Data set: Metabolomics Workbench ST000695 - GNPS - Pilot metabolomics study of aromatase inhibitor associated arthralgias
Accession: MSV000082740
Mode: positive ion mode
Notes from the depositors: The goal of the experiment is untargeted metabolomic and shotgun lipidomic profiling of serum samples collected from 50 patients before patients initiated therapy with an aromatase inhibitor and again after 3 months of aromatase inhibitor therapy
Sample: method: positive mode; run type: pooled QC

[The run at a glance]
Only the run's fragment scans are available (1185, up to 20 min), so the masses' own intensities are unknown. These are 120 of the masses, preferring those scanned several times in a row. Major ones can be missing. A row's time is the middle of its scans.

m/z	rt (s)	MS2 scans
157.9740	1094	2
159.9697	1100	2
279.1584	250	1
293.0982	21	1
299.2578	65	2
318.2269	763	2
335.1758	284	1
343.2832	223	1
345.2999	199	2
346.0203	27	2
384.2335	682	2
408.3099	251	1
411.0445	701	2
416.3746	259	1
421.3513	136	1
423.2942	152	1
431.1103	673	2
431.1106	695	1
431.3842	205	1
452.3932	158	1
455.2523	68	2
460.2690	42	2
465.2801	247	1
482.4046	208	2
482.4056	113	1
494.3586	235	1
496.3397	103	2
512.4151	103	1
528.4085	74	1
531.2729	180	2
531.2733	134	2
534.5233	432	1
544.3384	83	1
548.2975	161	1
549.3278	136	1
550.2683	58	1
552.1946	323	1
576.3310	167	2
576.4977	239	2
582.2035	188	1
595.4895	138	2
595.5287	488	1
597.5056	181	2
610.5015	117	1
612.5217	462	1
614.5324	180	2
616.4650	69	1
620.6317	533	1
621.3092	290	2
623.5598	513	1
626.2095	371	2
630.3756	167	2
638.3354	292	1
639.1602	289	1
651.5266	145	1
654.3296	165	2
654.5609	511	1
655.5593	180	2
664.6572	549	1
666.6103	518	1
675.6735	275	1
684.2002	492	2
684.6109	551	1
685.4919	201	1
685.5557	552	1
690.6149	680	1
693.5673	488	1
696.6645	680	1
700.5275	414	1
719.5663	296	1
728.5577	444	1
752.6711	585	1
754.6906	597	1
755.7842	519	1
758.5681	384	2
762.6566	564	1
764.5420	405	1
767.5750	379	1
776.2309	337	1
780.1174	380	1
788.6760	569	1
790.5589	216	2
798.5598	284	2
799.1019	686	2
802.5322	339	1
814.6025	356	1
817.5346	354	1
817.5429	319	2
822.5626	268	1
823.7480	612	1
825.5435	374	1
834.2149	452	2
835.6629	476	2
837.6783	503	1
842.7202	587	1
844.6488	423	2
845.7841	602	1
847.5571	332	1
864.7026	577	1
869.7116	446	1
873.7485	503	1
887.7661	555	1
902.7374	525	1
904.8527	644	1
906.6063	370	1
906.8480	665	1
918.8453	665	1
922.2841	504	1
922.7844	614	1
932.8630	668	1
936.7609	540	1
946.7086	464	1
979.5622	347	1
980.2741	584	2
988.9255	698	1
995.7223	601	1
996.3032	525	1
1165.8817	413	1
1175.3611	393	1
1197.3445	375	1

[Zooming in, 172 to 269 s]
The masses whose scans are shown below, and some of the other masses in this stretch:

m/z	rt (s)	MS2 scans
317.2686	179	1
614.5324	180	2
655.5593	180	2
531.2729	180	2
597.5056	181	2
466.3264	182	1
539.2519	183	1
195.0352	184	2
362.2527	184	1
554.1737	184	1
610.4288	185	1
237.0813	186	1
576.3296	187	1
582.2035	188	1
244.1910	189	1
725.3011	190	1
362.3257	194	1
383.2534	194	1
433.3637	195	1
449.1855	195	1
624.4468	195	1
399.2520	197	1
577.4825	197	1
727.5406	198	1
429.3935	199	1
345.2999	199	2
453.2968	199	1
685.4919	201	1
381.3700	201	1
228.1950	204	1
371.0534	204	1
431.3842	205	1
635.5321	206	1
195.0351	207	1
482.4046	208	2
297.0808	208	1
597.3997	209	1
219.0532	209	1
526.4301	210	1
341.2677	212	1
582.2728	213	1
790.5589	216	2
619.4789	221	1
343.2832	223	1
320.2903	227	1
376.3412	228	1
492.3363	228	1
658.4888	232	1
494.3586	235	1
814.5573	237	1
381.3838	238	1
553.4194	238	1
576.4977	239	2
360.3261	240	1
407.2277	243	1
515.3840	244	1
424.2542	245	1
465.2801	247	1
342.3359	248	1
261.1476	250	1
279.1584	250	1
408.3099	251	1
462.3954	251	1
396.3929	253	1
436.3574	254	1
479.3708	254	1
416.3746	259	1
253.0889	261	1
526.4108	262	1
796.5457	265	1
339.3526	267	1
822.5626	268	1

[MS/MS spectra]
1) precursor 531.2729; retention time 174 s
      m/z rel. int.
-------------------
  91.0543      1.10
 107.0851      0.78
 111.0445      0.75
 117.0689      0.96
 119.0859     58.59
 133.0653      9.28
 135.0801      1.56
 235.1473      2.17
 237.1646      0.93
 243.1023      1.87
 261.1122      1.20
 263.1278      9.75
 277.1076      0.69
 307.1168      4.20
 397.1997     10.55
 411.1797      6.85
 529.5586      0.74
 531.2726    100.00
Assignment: Tentative composition C33H39O6+. This ion alone may not settle the call. Confidence 0.57.
Peak assignments: m/z 119.0859 C9H11+; m/z 133.0653 C9H9O+; m/z 263.1278 C15H19O4+; m/z 307.1168 C16H19O6+; m/z 397.1997 C24H29O5+; m/z 411.1797 C24H27O6+; m/z 531.2726 C33H39O6+ (precursor)

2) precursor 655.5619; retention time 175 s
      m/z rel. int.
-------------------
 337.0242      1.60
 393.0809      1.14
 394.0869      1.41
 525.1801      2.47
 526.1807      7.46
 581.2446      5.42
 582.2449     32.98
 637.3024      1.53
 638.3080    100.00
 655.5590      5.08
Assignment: The ion is C38H75N2O6+. This ion alone may not settle the call. Some main peaks are unassigned, so the spectrum may be mixed.

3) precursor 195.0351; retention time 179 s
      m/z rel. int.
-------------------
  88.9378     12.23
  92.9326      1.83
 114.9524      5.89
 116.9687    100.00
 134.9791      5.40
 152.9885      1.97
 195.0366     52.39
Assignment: Reads as inorganic or metal-containing ion. Confidence 0.80.

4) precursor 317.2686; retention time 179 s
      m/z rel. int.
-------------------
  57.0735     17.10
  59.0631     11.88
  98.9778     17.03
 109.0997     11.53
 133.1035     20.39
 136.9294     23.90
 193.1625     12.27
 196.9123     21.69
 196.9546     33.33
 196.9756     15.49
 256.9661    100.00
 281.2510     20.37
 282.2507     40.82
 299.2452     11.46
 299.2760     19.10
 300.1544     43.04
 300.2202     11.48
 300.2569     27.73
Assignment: Tentative composition C18H37O4+. A better scan would help confirm this. Some main peaks are unassigned, so the spectrum may be mixed.

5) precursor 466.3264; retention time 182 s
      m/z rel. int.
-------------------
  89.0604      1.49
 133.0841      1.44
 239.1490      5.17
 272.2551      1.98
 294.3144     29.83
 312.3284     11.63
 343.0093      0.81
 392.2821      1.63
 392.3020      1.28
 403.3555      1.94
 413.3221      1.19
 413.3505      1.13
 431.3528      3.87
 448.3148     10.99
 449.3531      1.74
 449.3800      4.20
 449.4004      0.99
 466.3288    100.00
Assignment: Likely formula C23H48NO6P ([M+H]+, ion C23H49NO6P+). Confidence 0.85. Likely class: Glycerophospholipids. A better scan would help confirm this.
Peak assignments: m/z 294.3144 C20H40N+; m/z 312.3284 C20H42NO+; m/z 466.3288 C23H49NO6P+ (precursor)

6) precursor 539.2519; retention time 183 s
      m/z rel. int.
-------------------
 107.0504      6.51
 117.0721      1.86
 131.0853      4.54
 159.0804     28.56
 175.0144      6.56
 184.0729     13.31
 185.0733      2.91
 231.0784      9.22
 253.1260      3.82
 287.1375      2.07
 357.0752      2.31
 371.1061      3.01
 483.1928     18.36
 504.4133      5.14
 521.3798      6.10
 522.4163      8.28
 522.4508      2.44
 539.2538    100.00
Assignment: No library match. No confident formula. Neutral losses: C4H8 to 483.1928. By mass alone: 107.0504 C7H7O+.

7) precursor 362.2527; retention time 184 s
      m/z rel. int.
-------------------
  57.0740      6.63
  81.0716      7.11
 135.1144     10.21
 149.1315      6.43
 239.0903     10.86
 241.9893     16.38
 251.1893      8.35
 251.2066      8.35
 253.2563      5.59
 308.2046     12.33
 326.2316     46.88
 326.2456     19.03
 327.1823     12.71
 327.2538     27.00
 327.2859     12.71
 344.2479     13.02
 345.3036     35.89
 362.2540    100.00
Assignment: The ion is C18H36NO6+. A better scan would help confirm this.

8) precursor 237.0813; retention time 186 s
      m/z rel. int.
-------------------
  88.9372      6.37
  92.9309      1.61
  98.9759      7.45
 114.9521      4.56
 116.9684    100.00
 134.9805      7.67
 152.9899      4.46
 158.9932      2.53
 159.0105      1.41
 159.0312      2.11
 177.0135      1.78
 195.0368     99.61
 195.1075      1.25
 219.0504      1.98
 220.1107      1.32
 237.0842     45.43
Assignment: Reads as inorganic or metal-containing ion. Confidence 0.93.

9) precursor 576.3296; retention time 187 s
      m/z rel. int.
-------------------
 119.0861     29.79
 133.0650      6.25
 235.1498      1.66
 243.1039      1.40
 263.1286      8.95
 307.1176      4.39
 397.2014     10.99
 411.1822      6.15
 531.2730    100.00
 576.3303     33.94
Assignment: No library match. Tentative formulas, best first: C28H51NO9P+, score 0.31; C35H46NO6+, score 0.21. Neutral losses: C2H7N to 531.2730. By mass alone: 119.0861 C9H11+.

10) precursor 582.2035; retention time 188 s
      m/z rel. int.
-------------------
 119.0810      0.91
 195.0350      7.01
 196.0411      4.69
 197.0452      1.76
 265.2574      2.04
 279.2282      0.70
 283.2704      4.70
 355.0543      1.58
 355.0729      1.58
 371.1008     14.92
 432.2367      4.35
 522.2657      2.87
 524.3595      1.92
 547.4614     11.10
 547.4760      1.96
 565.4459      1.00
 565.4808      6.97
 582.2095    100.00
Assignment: Reads as siloxane background ion. A better scan would help confirm this. Confidence 0.90.

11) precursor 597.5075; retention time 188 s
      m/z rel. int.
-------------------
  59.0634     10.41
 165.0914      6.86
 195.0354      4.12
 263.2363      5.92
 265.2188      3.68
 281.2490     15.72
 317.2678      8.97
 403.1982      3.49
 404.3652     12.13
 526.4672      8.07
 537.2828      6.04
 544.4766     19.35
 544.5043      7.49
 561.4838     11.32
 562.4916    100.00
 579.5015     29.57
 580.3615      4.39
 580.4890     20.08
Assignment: Tentative composition C36H69O6+. This ion alone may not settle the call.

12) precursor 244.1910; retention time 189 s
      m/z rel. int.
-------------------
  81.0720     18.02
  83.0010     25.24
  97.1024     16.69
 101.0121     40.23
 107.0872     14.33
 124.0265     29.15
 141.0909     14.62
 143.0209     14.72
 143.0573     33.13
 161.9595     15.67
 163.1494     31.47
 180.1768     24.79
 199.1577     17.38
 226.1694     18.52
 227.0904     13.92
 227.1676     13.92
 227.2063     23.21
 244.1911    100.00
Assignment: Tentative composition C13H26NO3+.

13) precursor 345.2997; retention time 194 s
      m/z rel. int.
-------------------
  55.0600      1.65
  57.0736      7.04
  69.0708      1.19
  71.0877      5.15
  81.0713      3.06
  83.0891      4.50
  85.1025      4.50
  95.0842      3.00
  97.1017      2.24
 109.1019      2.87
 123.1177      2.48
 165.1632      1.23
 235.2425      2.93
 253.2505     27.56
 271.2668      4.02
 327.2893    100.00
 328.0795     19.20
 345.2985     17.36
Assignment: Likely formula C20H40O4 ([M+H]+, ion C20H41O4+). Confidence 0.85. Likely class: Glycerolipids. A better scan would help confirm this.
Peak assignments: m/z 85.1025 C6H13+; m/z 327.2893 C20H39O3+ loss of H2O; m/z 345.2985 C20H41O4+ (precursor)

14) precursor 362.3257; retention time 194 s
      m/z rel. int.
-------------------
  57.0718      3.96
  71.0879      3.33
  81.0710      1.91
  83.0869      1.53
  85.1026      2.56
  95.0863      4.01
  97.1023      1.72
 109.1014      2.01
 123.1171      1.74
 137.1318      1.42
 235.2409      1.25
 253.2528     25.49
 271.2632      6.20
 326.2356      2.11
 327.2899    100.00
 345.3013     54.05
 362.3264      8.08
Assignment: Elutes with scan 13, and together they fit one molecule, C20H40O4, as [M+H]+ there and [M+NH4]+ here. Likely the lipid MG 17:0 (C20H40O4, [M+NH4]+). Confidence 0.83.
Peak assignments: m/z 95.0863 C7H11+; m/z 253.2528 C17H33O+; m/z 271.2632 C17H35O2+ loss of C3H9NO2; m/z 327.2899 C20H39O3+ loss of H2O + NH3; m/z 345.3013 C20H41O4+ loss of NH3; m/z 362.3264 C20H44NO4+ (precursor)

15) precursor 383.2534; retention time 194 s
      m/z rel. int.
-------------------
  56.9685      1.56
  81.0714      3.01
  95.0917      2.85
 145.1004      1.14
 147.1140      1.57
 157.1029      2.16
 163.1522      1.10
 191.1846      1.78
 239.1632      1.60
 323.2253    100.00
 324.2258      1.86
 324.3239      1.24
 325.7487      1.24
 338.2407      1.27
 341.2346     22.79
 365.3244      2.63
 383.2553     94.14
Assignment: Comes out with scan 14, and the two masses fit one molecule, C20H40O4, as [M+NH4]+ there and [M+K]+ here. So this ion is probably C20H40KO4+.

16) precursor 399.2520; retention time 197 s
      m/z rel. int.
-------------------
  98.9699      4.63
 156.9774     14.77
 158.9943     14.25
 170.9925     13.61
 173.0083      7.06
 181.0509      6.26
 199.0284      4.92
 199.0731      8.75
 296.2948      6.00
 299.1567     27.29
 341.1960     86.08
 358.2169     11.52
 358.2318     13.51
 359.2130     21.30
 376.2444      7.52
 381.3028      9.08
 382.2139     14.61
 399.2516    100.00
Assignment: Tentative composition C18H40O7P+. A better scan would help confirm this.

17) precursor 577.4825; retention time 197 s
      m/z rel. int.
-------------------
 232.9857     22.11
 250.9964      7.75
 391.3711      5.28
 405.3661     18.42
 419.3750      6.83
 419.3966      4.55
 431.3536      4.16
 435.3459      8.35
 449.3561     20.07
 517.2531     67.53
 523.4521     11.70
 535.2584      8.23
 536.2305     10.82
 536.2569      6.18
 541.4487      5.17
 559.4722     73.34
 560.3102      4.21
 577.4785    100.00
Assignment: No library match. No confident formula. Neutral losses: H2O to 559.4722, 3 H2O to 523.4521.

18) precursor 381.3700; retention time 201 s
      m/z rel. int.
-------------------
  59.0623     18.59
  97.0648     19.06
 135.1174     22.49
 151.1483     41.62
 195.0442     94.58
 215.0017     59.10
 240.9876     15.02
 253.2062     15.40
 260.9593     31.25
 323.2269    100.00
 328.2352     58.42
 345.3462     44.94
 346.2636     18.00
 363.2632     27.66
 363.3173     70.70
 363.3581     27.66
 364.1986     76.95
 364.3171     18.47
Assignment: Tentative composition C25H49O2+. A better scan would help confirm this.

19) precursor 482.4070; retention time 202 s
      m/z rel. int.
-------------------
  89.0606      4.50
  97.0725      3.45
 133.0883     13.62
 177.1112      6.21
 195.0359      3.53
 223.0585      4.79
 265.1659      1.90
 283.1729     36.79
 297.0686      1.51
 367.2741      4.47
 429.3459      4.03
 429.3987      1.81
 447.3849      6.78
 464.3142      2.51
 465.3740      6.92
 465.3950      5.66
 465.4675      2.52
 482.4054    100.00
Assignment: Tentative composition C25H56NO7+. A better scan would help confirm this.

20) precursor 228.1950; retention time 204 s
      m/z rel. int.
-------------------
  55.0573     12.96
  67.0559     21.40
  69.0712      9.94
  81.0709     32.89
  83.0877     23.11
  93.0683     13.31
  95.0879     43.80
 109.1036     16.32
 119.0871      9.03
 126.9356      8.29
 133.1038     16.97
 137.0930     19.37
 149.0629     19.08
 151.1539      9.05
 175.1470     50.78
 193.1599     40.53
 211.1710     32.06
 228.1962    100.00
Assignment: The ion is C13H26NO2+. A better scan would help confirm this.

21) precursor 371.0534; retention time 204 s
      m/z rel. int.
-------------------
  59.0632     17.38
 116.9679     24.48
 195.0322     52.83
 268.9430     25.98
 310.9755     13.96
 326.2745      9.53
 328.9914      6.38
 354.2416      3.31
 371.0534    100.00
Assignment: Reads as metal adduct ion. A better scan would help confirm this. Confidence 0.74.

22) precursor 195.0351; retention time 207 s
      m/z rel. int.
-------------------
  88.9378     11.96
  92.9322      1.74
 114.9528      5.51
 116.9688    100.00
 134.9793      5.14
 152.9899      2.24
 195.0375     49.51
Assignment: Reads as inorganic or metal-containing ion. Confidence 0.80.

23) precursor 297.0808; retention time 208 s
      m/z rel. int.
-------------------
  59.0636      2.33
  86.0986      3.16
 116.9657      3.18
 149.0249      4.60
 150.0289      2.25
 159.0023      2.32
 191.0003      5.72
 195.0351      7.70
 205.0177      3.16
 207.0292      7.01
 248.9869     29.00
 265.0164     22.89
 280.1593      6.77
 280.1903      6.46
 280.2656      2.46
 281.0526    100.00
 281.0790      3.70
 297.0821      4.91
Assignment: Reads as siloxane background ion. Confidence 0.95.

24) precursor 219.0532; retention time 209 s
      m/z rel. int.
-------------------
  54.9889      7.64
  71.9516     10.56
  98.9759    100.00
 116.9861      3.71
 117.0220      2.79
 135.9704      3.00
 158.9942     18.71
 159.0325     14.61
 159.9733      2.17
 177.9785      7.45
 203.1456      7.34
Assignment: Reads as metal adduct ion. Confidence 0.60.

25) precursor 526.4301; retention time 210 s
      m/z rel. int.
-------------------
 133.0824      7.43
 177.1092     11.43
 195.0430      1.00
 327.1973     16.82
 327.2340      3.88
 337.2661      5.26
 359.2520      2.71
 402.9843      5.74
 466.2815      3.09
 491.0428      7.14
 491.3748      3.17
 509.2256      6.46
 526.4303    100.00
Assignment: The ion is C27H60NO8+. A better scan would help confirm this.

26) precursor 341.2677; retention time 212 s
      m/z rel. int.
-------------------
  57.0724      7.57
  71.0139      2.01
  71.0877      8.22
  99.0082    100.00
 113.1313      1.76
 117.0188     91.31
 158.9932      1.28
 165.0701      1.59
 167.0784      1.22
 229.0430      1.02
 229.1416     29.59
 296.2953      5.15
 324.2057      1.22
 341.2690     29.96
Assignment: The ion is C20H37O4+. Confidence 1.00. Likely class: Fatty Acyls.
Peak assignments: m/z 99.0082 C4H3O3+; m/z 117.0188 C4H5O4+; m/z 341.2690 C20H37O4+ (precursor)

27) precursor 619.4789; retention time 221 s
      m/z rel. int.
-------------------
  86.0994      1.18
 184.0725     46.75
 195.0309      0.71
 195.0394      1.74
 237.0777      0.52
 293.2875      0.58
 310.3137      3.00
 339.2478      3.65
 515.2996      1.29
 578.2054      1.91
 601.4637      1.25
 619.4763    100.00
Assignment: [M+H]+ of SM 28:1;O2, C33H67N2O6P (rule-based lipid annotation).
Peak assignments: m/z 184.0725 C5H15NO4P+; m/z 310.3137 C20H40NO+; m/z 619.4763 C33H68N2O6P+ (precursor)

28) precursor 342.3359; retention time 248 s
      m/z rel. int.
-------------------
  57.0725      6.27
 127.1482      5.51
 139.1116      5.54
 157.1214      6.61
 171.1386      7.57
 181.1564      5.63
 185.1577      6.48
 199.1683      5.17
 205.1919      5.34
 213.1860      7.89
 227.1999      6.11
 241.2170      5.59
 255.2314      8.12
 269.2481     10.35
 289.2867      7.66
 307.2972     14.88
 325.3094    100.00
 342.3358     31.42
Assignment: The ion is C21H44NO2+. Confidence 0.95.
Peak assignments: m/z 127.1482 C9H19+; m/z 139.1116 C9H15O+; m/z 171.1386 C10H19O2+; m/z 213.1860 C13H25O2+; m/z 227.1999 C14H27O2+; m/z 241.2170 C15H29O2+; m/z 255.2314 C16H31O2+ loss of C5H13N; m/z 269.2481 C17H33O2+ loss of C4H11N; m/z 325.3094 C21H41O2+ loss of NH3; m/z 342.3358 C21H44NO2+ (precursor)
Structure candidates for C21H40O2 [M+NH4]+, most likely first: 10-[(1R,2S)-2-octylcyclopropyl]decanoic acid, CCCCCCCCC1CC1CCCCCCCCCC(=O)O (10%); none of these (90%)

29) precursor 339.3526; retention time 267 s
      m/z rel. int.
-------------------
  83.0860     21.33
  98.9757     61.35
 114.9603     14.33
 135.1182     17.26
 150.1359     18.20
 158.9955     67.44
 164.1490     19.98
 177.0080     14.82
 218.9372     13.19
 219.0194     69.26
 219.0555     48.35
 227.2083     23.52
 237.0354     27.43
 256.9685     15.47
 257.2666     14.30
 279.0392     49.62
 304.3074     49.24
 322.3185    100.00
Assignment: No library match. No confident formula. By mass alone: 135.1182 C10H15+, 83.0860 C6H11+.

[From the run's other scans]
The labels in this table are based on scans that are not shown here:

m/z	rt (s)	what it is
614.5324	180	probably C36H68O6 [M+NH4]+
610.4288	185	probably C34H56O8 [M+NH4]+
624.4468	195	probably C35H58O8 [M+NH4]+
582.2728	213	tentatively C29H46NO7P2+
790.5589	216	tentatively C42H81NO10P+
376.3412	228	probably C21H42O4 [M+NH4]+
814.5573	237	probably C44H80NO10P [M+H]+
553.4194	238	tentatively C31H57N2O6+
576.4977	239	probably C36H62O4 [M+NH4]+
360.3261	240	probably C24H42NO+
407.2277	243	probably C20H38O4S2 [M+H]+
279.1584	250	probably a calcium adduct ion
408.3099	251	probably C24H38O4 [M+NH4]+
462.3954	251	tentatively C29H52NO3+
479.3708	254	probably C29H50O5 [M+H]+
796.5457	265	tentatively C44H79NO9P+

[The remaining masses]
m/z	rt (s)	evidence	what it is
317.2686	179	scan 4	tentatively C18H37O4+ (the spectrum may be mixed)
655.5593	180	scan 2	probably C38H75N2O6+ (the spectrum may be mixed)
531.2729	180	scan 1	tentatively C33H39O6+
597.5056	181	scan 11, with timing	probably [M+H]+ of the molecule that gives 614.5324 (C36H68O6)
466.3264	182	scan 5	probably C23H48NO6P [M+H]+
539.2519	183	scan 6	unassigned
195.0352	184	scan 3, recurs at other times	probably an inorganic or metal-containing ion (perhaps background, or a peak's tail)
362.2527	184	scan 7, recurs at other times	probably C18H36NO6+ (perhaps background, or a peak's tail)
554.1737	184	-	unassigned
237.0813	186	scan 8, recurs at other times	probably an inorganic or metal-containing ion (perhaps background, or a peak's tail)
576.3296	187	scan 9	unassigned
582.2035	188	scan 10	probably a siloxane background ion
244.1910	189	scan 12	tentatively C13H26NO3+
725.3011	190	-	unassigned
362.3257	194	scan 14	likely MG 17:0, C20H40O4 [M+NH4]+
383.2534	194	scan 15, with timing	probably [M+K]+ of the molecule that gives 362.3257 (likely MG 17:0)
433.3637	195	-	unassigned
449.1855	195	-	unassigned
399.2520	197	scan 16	tentatively C18H40O7P+
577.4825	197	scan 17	unassigned
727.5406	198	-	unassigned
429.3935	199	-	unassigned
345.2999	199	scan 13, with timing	probably [M+H]+ of the molecule that gives 362.3257 (likely MG 17:0)
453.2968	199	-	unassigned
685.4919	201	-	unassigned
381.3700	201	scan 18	tentatively C25H49O2+
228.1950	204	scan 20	probably C13H26NO2+
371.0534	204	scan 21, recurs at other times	probably a metal adduct ion (perhaps background, or a peak's tail)
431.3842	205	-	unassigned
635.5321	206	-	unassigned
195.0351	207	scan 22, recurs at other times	probably an inorganic or metal-containing ion (perhaps background, or a peak's tail)
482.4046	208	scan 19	tentatively C25H56NO7+
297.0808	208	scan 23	probably a siloxane background ion
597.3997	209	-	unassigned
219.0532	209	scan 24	probably a metal adduct ion
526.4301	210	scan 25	probably C27H60NO8+
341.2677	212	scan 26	C20H37O4+
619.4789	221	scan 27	SM 28:1;O2, C33H67N2O6P [M+H]+
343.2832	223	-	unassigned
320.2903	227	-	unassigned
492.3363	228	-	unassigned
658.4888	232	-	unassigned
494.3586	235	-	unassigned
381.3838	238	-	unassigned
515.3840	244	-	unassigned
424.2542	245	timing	probably [M+NH4]+ of the molecule that gives 407.2277 (C20H38O4S2)
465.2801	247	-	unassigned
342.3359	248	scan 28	C21H44NO2+
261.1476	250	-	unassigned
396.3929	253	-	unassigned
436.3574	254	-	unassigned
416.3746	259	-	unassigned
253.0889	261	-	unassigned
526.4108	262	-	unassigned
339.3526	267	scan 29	unassigned
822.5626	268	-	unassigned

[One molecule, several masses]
- At 180 s, 2 masses probably come from one molecule, C36H68O6: 614.5324 [M+NH4]+ and 597.5056 [M+H]+.
- At 194 s, 3 masses probably come from one molecule, likely MG 17:0 (C20H40O4): 362.3257 [M+NH4]+, 345.2999 [M+H]+ and 383.2534 [M+K]+.
- At 243 s, 2 masses probably come from one molecule, C20H38O4S2: 407.2277 [M+H]+ and 424.2542 [M+NH4]+.